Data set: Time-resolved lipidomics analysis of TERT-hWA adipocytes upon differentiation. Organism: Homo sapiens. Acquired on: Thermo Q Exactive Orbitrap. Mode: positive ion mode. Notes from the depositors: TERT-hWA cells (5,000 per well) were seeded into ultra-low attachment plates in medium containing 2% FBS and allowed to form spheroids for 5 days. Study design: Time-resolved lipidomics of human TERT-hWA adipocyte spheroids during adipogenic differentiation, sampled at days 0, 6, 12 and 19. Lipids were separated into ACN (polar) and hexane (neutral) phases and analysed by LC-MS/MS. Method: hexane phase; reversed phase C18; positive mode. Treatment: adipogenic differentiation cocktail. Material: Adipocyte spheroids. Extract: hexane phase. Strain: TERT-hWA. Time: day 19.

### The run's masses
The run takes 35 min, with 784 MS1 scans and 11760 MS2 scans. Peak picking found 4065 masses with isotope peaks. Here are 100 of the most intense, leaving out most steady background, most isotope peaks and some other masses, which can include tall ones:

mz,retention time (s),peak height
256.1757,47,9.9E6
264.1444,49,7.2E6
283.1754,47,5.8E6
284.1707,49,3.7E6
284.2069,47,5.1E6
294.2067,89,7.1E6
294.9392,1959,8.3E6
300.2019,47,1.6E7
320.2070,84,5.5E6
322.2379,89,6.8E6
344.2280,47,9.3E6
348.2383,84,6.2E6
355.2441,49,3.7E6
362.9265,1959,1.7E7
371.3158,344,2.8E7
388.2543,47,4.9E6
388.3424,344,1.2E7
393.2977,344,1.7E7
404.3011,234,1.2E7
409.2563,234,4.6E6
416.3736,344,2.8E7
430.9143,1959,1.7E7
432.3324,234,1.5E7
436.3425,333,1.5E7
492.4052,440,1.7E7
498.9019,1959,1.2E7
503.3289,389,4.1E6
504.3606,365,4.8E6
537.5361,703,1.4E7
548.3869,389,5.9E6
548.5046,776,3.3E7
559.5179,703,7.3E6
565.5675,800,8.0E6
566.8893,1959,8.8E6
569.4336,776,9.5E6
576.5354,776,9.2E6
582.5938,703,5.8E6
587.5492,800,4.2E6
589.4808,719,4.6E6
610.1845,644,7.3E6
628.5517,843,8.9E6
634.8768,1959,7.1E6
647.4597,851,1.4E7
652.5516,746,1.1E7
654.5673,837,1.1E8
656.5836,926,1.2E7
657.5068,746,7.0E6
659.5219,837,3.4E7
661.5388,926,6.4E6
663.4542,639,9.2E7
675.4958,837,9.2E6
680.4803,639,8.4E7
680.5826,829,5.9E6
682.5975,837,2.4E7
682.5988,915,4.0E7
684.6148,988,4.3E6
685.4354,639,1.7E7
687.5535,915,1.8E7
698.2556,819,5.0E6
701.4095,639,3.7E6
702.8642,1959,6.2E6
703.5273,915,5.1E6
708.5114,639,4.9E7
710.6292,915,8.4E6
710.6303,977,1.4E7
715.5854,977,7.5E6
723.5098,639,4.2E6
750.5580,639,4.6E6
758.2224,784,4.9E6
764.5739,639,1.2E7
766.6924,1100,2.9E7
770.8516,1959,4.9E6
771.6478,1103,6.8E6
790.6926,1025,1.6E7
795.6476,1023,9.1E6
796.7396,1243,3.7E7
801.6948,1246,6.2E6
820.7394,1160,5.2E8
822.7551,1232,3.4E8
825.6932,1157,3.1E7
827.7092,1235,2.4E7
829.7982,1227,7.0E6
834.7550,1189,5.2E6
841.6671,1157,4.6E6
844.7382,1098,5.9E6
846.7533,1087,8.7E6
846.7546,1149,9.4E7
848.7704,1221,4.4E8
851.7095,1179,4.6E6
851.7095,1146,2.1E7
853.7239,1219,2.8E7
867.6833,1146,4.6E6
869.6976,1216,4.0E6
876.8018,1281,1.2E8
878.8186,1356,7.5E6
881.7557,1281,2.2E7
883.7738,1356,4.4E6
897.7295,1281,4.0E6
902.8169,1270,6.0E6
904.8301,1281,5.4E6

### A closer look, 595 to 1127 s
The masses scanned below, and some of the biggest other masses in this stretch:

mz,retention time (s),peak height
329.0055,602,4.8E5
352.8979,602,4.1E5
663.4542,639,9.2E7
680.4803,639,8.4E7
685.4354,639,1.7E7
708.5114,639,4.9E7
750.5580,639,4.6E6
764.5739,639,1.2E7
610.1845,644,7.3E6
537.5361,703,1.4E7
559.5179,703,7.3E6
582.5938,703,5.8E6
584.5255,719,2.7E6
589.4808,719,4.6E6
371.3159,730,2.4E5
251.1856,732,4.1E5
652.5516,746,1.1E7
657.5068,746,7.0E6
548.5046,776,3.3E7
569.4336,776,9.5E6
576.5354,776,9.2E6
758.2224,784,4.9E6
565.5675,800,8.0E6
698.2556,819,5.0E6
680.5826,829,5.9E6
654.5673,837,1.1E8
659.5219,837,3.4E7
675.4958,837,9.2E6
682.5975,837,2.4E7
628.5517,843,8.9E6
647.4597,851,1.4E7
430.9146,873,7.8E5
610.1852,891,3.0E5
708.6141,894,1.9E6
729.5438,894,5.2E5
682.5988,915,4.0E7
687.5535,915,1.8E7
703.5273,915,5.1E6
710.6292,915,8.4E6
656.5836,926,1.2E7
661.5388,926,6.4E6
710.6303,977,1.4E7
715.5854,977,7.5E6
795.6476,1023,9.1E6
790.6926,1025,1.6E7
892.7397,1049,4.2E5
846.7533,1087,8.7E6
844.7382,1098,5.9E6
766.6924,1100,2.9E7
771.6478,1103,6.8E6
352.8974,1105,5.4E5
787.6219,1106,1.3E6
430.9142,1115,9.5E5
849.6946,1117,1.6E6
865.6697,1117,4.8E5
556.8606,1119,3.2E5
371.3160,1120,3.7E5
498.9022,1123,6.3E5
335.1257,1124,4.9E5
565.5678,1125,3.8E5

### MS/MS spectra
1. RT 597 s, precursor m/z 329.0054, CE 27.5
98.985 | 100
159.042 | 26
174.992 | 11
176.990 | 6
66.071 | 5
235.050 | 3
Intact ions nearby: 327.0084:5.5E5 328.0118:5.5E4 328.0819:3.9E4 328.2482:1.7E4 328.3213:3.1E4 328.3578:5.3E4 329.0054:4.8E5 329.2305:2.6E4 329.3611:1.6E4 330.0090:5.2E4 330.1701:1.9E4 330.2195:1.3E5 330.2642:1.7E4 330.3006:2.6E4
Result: Ion formula probably C9H19Cl3O4P+. What was isolated is the M+2 isotope of that ion.

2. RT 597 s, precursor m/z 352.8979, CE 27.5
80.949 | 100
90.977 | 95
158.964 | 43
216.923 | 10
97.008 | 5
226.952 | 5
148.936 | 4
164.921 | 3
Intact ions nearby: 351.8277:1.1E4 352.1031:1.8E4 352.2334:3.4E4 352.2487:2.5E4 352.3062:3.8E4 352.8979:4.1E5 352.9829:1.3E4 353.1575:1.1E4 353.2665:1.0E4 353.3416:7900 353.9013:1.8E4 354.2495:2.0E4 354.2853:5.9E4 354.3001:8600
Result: Likely inorganic or metal-containing ion. (p = 0.80)

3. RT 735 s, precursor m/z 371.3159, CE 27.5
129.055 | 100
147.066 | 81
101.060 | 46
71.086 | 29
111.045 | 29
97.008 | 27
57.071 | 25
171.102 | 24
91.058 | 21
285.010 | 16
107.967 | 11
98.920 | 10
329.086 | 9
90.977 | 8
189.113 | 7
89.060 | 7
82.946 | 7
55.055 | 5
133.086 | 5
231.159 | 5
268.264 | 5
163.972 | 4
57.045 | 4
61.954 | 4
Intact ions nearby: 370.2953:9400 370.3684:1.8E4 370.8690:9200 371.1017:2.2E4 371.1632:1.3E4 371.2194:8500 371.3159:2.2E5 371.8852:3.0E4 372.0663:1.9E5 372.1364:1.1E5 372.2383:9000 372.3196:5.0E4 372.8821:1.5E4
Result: C22H42O4, [M+H]+: Di(2-ethylhexyl) adipate or an isomer (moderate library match). CCCCC(CC)COC(=O)CCCCC(=O)OCC(CC)CCCC. Belongs to Lipids and lipid-like molecules / Fatty Acyls.
Assigned peaks: 147.066 C6H11O4+; 129.055 C6H9O3+; 111.045 C6H7O2+; 101.060 C5H9O2+; 71.086 C5H11+; 57.071 C4H9+; 55.055 C4H7+

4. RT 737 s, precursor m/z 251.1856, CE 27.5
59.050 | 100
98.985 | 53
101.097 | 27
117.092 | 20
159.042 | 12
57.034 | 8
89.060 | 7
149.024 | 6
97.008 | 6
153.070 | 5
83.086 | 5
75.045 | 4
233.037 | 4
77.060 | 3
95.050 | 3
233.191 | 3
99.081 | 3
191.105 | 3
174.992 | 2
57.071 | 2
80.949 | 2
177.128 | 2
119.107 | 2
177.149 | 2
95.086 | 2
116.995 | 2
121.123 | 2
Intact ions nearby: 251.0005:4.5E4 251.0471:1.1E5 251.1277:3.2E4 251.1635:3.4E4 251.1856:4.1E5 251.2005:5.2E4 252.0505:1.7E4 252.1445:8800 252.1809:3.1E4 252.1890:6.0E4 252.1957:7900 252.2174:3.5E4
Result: Likely formula C12H26O5 ([M+H]+, ion C12H27O5+). (p = 0.98). Class: Organooxygen compounds.
Chance of each structure for C12H26O5 [M+H]+: Tetrapropylene glycol, CC(O)COC(C)COC(C)COC(C)CO, p=0.31; 1-[2-[2-(2-hydroxypropoxy)propoxy]propoxy]propan-2-ol, CC(O)COCC(C)OCC(C)OCC(C)O, p=0.06; 3-[3-[3-(3-hydroxypropoxy)propoxy]propoxy]propan-1-ol, OCCCOCCCOCCCOCCCO, p=0.05; CC(O)COC(C)COCC(C)OCC(C)O, p=0.03; other, p=0.55
Assigned peaks: 117.092 C6H13O2+; 101.097 C6H13O+; 89.060 C4H9O2+; 83.086 C6H11+; 59.050 C3H7O+; 57.034 C3H5O+

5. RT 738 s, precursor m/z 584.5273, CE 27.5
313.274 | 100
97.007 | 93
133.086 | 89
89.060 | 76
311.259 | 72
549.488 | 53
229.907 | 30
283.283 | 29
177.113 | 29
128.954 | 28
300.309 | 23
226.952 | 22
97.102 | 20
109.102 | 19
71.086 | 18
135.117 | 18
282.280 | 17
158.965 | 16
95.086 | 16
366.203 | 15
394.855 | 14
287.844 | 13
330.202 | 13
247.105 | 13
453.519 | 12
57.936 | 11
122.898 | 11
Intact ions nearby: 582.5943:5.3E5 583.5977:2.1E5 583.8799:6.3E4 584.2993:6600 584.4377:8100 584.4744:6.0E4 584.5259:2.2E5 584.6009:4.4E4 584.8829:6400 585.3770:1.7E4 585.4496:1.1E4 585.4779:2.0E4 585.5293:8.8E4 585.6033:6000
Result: Level 3: DG 16:0_16:1 | C35H66O5 | [M+NH4]+.
Assigned peaks: 549.488 C35H65O4+; 313.274 C19H37O3+; 311.259 C19H35O3+; 282.280 C18H36NO+; 135.117 C10H15+; 109.102 C8H13+; 97.102 C7H13+; 95.086 C7H11+; 71.086 C5H11+

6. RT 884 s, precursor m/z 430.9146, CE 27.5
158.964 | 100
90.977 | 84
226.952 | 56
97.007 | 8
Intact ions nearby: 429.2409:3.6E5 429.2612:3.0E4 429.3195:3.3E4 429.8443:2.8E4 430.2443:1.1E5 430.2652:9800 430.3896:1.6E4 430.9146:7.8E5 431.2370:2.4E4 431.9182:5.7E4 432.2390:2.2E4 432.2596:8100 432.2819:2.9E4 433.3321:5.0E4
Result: Likely salt cluster ion. (p = 0.84)

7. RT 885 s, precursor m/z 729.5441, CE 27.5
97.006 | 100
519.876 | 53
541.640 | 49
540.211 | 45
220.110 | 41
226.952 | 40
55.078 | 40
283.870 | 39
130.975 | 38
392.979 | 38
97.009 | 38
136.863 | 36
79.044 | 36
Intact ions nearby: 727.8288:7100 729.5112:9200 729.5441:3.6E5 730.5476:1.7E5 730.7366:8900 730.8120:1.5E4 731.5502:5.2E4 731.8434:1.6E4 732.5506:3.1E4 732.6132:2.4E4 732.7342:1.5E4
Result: Ion formula probably C43H78KO6+. This ion alone may not settle the call. Much of the strong signal is not assigned to this ion.

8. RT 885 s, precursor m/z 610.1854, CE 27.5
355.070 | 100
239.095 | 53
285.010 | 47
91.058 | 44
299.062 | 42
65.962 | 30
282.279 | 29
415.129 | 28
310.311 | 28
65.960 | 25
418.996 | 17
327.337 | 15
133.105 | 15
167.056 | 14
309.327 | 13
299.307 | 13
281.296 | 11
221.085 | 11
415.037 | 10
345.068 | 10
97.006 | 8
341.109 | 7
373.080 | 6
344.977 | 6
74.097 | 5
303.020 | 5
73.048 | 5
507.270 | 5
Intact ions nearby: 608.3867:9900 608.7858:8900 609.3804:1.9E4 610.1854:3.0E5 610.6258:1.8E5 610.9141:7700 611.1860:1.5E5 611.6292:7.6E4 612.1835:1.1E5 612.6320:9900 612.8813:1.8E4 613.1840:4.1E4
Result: Likely siloxane background ion. (p = 0.95)

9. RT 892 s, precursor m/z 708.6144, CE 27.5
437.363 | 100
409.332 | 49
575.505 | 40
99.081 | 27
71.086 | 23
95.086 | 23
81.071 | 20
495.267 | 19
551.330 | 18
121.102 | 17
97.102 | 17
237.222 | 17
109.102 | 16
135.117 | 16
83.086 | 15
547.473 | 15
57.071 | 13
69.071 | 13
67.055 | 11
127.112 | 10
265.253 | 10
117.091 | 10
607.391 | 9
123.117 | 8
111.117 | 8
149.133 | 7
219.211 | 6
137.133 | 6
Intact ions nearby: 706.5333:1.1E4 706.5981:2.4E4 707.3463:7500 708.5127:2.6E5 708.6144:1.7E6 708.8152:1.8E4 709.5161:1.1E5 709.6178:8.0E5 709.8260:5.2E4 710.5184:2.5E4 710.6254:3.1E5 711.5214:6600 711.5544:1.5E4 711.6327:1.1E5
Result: Lipid: TG 40:2 (C43H78O6, [M+NH4]+). Sum composition; the individual chains are not resolved.
Assigned peaks: 575.505 C37H67O4+; 547.473 C35H63O4+; 437.363 C27H49O4+; 409.332 C25H45O4+; 265.253 C18H33O+; 237.222 C16H29O+; 219.211 C16H27+; 149.133 C11H17+; 137.133 C10H17+; 135.117 C10H15+; 127.112 C8H15O+; 123.117 C9H15+; 121.102 C9H13+; 117.091 C6H13O2+; 111.117 C8H15+; 109.102 C8H13+; 99.081 C6H11O+; 97.102 C7H13+; 95.086 C7H11+; 83.086 C6H11+; 81.071 C6H9+; 71.086 C5H11+; 69.071 C5H9+; 67.055 C5H7+; 57.071 C4H9+

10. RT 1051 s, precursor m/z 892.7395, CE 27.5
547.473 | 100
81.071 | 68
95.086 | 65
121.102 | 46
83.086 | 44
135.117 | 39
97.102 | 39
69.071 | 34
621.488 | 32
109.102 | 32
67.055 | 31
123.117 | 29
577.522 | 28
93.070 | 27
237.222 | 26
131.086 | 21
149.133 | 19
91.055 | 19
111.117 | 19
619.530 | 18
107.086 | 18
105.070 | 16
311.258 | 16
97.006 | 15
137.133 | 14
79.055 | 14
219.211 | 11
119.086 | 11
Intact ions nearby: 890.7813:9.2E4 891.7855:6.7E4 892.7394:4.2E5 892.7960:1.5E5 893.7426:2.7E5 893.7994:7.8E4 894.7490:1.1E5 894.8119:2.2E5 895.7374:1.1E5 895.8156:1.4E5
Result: Level 3: TG 54:8 | C57H94O6 | [M+NH4]+.
Assigned peaks: 621.488 C41H65O4+; 577.522 C37H69O4+; 547.473 C35H63O4+; 237.222 C16H29O+; 219.211 C16H27+; 149.133 C11H17+; 137.133 C10H17+; 135.117 C10H15+; 131.086 C10H11+; 123.117 C9H15+; 121.102 C9H13+; 119.086 C9H11+; 111.117 C8H15+; 109.102 C8H13+; 107.086 C8H11+; 105.070 C8H9+; 97.102 C7H13+; 95.086 C7H11+; 93.070 C7H9+; 91.055 C7H7+; 83.086 C6H11+; 81.071 C6H9+; 79.055 C6H7+; 69.071 C5H9+; 67.055 C5H7+

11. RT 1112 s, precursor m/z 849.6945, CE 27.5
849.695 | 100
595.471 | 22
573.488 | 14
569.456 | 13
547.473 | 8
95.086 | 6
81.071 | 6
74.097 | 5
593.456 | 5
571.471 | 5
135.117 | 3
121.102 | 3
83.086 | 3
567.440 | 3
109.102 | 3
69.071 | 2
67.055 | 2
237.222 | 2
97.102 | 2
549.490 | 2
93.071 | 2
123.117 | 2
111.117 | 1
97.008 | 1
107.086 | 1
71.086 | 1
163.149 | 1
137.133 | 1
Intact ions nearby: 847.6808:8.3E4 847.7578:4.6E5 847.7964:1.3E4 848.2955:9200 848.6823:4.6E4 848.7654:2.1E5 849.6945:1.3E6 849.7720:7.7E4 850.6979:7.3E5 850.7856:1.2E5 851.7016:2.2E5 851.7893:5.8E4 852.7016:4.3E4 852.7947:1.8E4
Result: Ion formula probably C53H94NaO6+.
Assigned peaks: 849.695 precursor; 595.471 C37H64NaO4+; 593.456 C37H62NaO4+; 571.471 C35H64NaO4+; 569.456 C35H62NaO4+; 567.440 C35H60NaO4+; 549.490 C35H65O4+; 237.222 C16H29O+; 163.149 C12H19+; 137.133 C10H17+; 135.117 C10H15+; 123.117 C9H15+; 121.102 C9H13+; 111.117 C8H15+; 109.102 C8H13+; 107.086 C8H11+; 97.102 C7H13+; 95.086 C7H11+; 93.071 C7H9+; 83.086 C6H11+; 81.071 C6H9+; 71.086 C5H11+; 69.071 C5H9+; 67.055 C5H7+

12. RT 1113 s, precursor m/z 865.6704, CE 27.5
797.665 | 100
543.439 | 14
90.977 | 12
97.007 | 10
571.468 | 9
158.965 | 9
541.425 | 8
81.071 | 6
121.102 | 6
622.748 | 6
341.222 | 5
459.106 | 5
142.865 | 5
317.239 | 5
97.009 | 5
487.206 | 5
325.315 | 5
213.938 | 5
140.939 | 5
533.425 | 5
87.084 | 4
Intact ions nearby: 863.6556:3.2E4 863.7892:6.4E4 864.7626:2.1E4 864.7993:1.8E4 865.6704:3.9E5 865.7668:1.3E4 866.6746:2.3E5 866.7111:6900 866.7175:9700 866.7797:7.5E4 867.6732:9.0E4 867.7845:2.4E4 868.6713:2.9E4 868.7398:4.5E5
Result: Composition C53H94KO6+; not identified further. This ion alone may not settle the call.

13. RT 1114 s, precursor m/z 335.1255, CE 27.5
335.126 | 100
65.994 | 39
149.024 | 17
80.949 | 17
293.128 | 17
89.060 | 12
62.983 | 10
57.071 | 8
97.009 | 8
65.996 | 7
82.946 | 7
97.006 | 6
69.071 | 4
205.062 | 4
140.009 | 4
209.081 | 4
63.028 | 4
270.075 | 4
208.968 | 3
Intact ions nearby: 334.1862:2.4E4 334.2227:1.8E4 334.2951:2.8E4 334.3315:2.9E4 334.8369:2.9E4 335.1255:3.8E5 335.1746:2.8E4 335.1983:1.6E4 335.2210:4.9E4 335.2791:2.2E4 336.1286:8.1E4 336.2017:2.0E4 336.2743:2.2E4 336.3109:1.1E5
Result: Likely Benzyl butyl phthalate, CCCCOC(=O)c1ccccc1C(=O)OCc1ccccc1 or a close isomer (C19H20O4, [M+Na]+). (p = 0.77). Class: Benzene and substituted derivatives. This ion alone may not settle the call.
Assigned peaks: 335.126 precursor; 209.081 C11H13O4+; 205.062 C13H10NaO+; 149.024 C8H5O3+; 69.071 C5H9+; 57.071 C4H9+

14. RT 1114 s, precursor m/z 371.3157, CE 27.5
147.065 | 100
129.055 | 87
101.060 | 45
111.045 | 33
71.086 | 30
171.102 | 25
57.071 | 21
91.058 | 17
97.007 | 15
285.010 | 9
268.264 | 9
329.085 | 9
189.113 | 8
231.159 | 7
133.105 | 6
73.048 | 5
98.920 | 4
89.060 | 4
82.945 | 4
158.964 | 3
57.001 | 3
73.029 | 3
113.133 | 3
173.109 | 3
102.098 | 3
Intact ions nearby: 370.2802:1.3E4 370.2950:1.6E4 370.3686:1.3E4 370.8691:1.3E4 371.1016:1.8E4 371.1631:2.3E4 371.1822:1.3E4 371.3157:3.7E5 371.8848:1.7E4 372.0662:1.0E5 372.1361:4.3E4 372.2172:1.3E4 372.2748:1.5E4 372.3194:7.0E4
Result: Likely Di(2-ethylhexyl) adipate, CCCCC(CC)COC(=O)CCCCC(=O)OCC(CC)CCCC (C22H42O4, [M+H]+). (p = 0.85). Class: Fatty Acyls.
Chance of each structure for C22H42O4 [M+H]+: Di(2-ethylhexyl) adipate, CCCCC(CC)COC(=O)CCCCC(=O)OCC(CC)CCCC, p=0.85; other, p=0.15
Assigned peaks: 231.159 C12H23O4+; 189.113 C9H17O4+; 171.102 C9H15O3+; 147.065 C6H11O4+; 129.055 C6H9O3+; 111.045 C6H7O2+; 101.060 C5H9O2+; 71.086 C5H11+; 57.071 C4H9+ (*CCCC)

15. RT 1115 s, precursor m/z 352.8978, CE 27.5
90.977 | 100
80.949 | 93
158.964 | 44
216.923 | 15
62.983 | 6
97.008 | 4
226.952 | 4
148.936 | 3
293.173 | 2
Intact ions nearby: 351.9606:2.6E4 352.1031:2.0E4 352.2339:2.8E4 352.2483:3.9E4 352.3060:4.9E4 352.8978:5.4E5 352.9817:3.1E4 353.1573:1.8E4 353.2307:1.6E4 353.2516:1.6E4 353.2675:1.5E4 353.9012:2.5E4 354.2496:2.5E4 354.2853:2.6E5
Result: Likely inorganic or metal-containing ion. (p = 0.80)

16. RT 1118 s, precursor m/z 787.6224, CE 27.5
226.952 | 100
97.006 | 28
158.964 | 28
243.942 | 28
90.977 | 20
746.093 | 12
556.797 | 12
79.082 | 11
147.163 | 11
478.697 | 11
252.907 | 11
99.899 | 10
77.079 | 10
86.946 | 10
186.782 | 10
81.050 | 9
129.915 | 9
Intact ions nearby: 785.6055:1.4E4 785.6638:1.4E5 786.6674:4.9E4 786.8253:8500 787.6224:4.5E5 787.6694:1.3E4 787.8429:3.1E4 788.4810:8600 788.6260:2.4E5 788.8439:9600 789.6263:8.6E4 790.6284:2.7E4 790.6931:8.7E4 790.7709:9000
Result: Composition C47H88KO6+; not identified further. This ion alone may not settle the call. Much of the strong signal is not assigned to this ion.

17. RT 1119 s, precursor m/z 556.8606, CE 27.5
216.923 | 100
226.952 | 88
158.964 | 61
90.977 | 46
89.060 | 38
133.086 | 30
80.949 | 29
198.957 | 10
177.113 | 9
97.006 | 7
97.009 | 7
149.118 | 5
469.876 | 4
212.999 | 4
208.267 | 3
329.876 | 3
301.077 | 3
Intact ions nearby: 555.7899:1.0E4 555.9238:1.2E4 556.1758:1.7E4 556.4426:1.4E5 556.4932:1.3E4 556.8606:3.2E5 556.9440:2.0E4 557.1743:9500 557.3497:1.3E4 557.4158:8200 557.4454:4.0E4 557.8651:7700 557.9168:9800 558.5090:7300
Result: Likely inorganic or metal-containing ion. (p = 0.80)

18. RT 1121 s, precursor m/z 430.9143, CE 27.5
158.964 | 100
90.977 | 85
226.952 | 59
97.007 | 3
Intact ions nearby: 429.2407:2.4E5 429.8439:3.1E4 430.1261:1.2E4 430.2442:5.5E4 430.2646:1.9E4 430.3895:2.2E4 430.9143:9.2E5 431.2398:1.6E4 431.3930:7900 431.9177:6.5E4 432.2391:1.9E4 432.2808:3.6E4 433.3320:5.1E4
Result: Likely salt cluster ion. (p = 0.84)

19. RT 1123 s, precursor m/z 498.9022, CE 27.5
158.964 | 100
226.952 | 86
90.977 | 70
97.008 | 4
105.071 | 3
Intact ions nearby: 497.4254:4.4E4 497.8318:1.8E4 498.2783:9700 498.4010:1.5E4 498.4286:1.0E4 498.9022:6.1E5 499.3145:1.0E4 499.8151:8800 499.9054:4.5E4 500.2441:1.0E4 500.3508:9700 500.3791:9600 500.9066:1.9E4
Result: Likely salt cluster ion. (p = 0.96)

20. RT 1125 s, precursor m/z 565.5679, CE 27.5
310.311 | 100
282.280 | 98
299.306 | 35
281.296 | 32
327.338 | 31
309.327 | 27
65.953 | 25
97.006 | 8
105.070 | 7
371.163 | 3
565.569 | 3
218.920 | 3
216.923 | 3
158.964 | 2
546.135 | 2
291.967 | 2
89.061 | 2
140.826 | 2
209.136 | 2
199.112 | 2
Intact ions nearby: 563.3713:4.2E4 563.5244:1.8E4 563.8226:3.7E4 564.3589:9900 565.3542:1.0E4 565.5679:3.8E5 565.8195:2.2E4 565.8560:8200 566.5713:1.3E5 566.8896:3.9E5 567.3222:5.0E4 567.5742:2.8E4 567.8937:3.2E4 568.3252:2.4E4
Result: Likely N-[2-(hexadecanoylamino)ethyl]octadecanamide, CCCCCCCCCCCCCCCCCC(=O)NCCNC(=O)CCCCCCCCCCCCCCC or a close isomer (C36H72N2O2, [M+H]+). (p = 0.72).
Assigned peaks: 565.569 precursor; 327.338 C20H43N2O+; 310.311 C20H40NO+; 309.327 C20H41N2+; 299.306 C18H39N2O+; 282.280 C18H36NO+; 281.296 C18H37N2+; 105.070 C8H9+

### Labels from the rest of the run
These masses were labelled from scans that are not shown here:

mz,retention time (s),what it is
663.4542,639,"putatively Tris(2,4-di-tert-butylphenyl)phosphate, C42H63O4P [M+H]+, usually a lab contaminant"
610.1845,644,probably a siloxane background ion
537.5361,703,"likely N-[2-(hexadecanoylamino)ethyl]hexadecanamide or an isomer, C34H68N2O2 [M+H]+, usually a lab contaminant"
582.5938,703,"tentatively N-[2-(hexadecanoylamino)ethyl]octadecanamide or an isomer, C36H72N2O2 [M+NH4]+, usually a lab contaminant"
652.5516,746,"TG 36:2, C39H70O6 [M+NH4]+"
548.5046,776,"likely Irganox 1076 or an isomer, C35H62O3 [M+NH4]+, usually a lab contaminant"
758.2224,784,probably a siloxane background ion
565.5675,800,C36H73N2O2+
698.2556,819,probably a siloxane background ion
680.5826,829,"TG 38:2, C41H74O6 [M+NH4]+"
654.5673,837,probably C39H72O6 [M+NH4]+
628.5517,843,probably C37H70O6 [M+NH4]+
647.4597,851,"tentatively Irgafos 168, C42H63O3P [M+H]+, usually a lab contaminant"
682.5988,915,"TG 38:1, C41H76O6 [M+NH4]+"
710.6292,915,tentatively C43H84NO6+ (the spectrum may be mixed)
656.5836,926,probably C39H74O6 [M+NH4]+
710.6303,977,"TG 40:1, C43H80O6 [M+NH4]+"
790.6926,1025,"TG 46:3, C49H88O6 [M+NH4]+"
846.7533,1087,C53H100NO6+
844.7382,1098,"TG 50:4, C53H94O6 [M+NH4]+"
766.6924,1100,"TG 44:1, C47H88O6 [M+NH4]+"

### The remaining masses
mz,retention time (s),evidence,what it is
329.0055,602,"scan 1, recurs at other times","perhaps an isotope peak of C9H19Cl3O4P+ (perhaps background, or a peak's tail)"
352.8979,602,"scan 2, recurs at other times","probably an inorganic or metal-containing ion (perhaps background, or a peak's tail)"
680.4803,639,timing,"probably [M+NH4]+ of the molecule that gives 663.4542 (putatively Tris(2,4-di-tert-butylphenyl)phosphate), usually a lab contaminant"
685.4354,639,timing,"probably [M+Na]+ of the molecule that gives 663.4542 (putatively Tris(2,4-di-tert-butylphenyl)phosphate), usually a lab contaminant"
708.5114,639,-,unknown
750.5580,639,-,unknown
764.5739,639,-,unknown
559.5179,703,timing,"probably [M+Na]+ of the molecule that gives 537.5361 (likely N-[2-(hexadecanoylamino)ethyl]hexadecanamide or an isomer), usually a lab contaminant"
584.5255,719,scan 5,"DG 16:0_16:1, C35H66O5 [M+NH4]+"
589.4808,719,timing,probably [M+Na]+ of the molecule that gives 584.5255 (DG 16:0_16:1)
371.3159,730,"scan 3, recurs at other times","tentatively Di(2-ethylhexyl) adipate or an isomer, C22H42O4 [M+H]+, usually a lab contaminant (perhaps background, or a peak's tail)"
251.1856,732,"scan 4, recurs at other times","probably C12H26O5 [M+H]+ (perhaps background, or a peak's tail)"
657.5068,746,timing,probably [M+Na]+ of the molecule that gives 652.5516 (TG 36:2)
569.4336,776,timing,"probably [M+K]+ of the molecule that gives 548.5046 (likely Irganox 1076 or an isomer), usually a lab contaminant"
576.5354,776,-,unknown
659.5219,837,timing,probably [M+Na]+ of the molecule that gives 654.5673 (C39H72O6)
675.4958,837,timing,probably [M+K]+ of the molecule that gives 654.5673 (C39H72O6)
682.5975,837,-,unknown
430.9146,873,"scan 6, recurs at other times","probably a salt cluster ion (perhaps background, or a peak's tail)"
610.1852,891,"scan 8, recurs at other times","probably a siloxane background ion (perhaps background, or a peak's tail)"
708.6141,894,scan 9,"TG 40:2, C43H78O6 [M+NH4]+"
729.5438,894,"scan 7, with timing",probably [M+K]+ of the molecule that gives 708.6141 (TG 40:2)
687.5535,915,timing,probably [M+Na]+ of the molecule that gives 682.5988 (TG 38:1)
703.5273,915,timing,probably [M+K]+ of the molecule that gives 682.5988 (TG 38:1)
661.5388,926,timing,probably [M+Na]+ of the molecule that gives 656.5836 (C39H74O6)
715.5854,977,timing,probably [M+Na]+ of the molecule that gives 710.6303 (TG 40:1)
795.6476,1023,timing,probably [M+Na]+ of the molecule that gives 790.6926 (TG 46:3)
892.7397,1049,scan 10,"TG 54:8, C57H94O6 [M+NH4]+"
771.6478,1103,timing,probably [M+Na]+ of the molecule that gives 766.6924 (TG 44:1)
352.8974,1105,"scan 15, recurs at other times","probably an inorganic or metal-containing ion (perhaps background, or a peak's tail)"
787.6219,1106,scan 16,probably C47H88KO6+ (the spectrum may be mixed)
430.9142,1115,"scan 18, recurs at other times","probably a salt cluster ion (perhaps background, or a peak's tail)"
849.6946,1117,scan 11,tentatively C53H94NaO6+
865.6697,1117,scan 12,probably C53H94KO6+
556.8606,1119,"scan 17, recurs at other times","probably an inorganic or metal-containing ion (perhaps background, or a peak's tail)"
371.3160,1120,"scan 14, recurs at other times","likely Di(2-ethylhexyl) adipate, C22H42O4 [M+H]+, usually a lab contaminant (perhaps background, or a peak's tail)"
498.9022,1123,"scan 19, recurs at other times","probably a salt cluster ion (perhaps background, or a peak's tail)"
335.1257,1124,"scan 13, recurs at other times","likely Benzyl butyl phthalate or an isomer, C19H20O4 [M+Na]+, usually a lab contaminant (perhaps background, or a peak's tail)"
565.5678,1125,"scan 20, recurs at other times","likely N-[2-(hexadecanoylamino)ethyl]octadecanamide or an isomer, C36H72N2O2 [M+H]+, usually a lab contaminant (perhaps background, or a peak's tail)"

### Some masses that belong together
- At 639 s, 3 masses probably come from one molecule, putatively Tris(2,4-di-tert-butylphenyl)phosphate (C42H63O4P), usually a lab contaminant: 663.4542 [M+H]+, 685.4354 [M+Na]+ and 680.4803 [M+NH4]+.
- At 703 s, 2 masses probably come from one molecule, likely N-[2-(hexadecanoylamino)ethyl]hexadecanamide or an isomer (C34H68N2O2), usually a lab contaminant: 537.5361 [M+H]+ and 559.5179 [M+Na]+.
- At 719 s, 2 masses probably come from one molecule, DG 16:0_16:1 (C35H66O5): 584.5255 [M+NH4]+ and 589.4808 [M+Na]+.
- At 746 s, 2 masses probably come from one molecule, TG 36:2 (C39H70O6): 652.5516 [M+NH4]+ and 657.5068 [M+Na]+.
- At 776 s, 2 masses probably come from one molecule, likely Irganox 1076 or an isomer (C35H62O3), usually a lab contaminant: 548.5046 [M+NH4]+ and 569.4336 [M+K]+.
- At 837 s, 3 masses probably come from one molecule, C39H72O6: 654.5673 [M+NH4]+, 659.5219 [M+Na]+ and 675.4958 [M+K]+.
- At 894 s, 2 masses probably come from one molecule, TG 40:2 (C43H78O6): 708.6141 [M+NH4]+ and 729.5438 [M+K]+.
- At 915 s, 3 masses probably come from one molecule, TG 38:1 (C41H76O6): 682.5988 [M+NH4]+, 687.5535 [M+Na]+ and 703.5273 [M+K]+.
- At 926 s, 2 masses probably come from one molecule, C39H74O6: 656.5836 [M+NH4]+ and 661.5388 [M+Na]+.
- At 977 s, 2 masses probably come from one molecule, TG 40:1 (C43H80O6): 710.6303 [M+NH4]+ and 715.5854 [M+Na]+.
- At 1025 s, 2 masses probably come from one molecule, TG 46:3 (C49H88O6): 790.6926 [M+NH4]+ and 795.6476 [M+Na]+.
- At 1100 s, 2 masses probably come from one molecule, TG 44:1 (C47H88O6): 766.6924 [M+NH4]+ and 771.6478 [M+Na]+.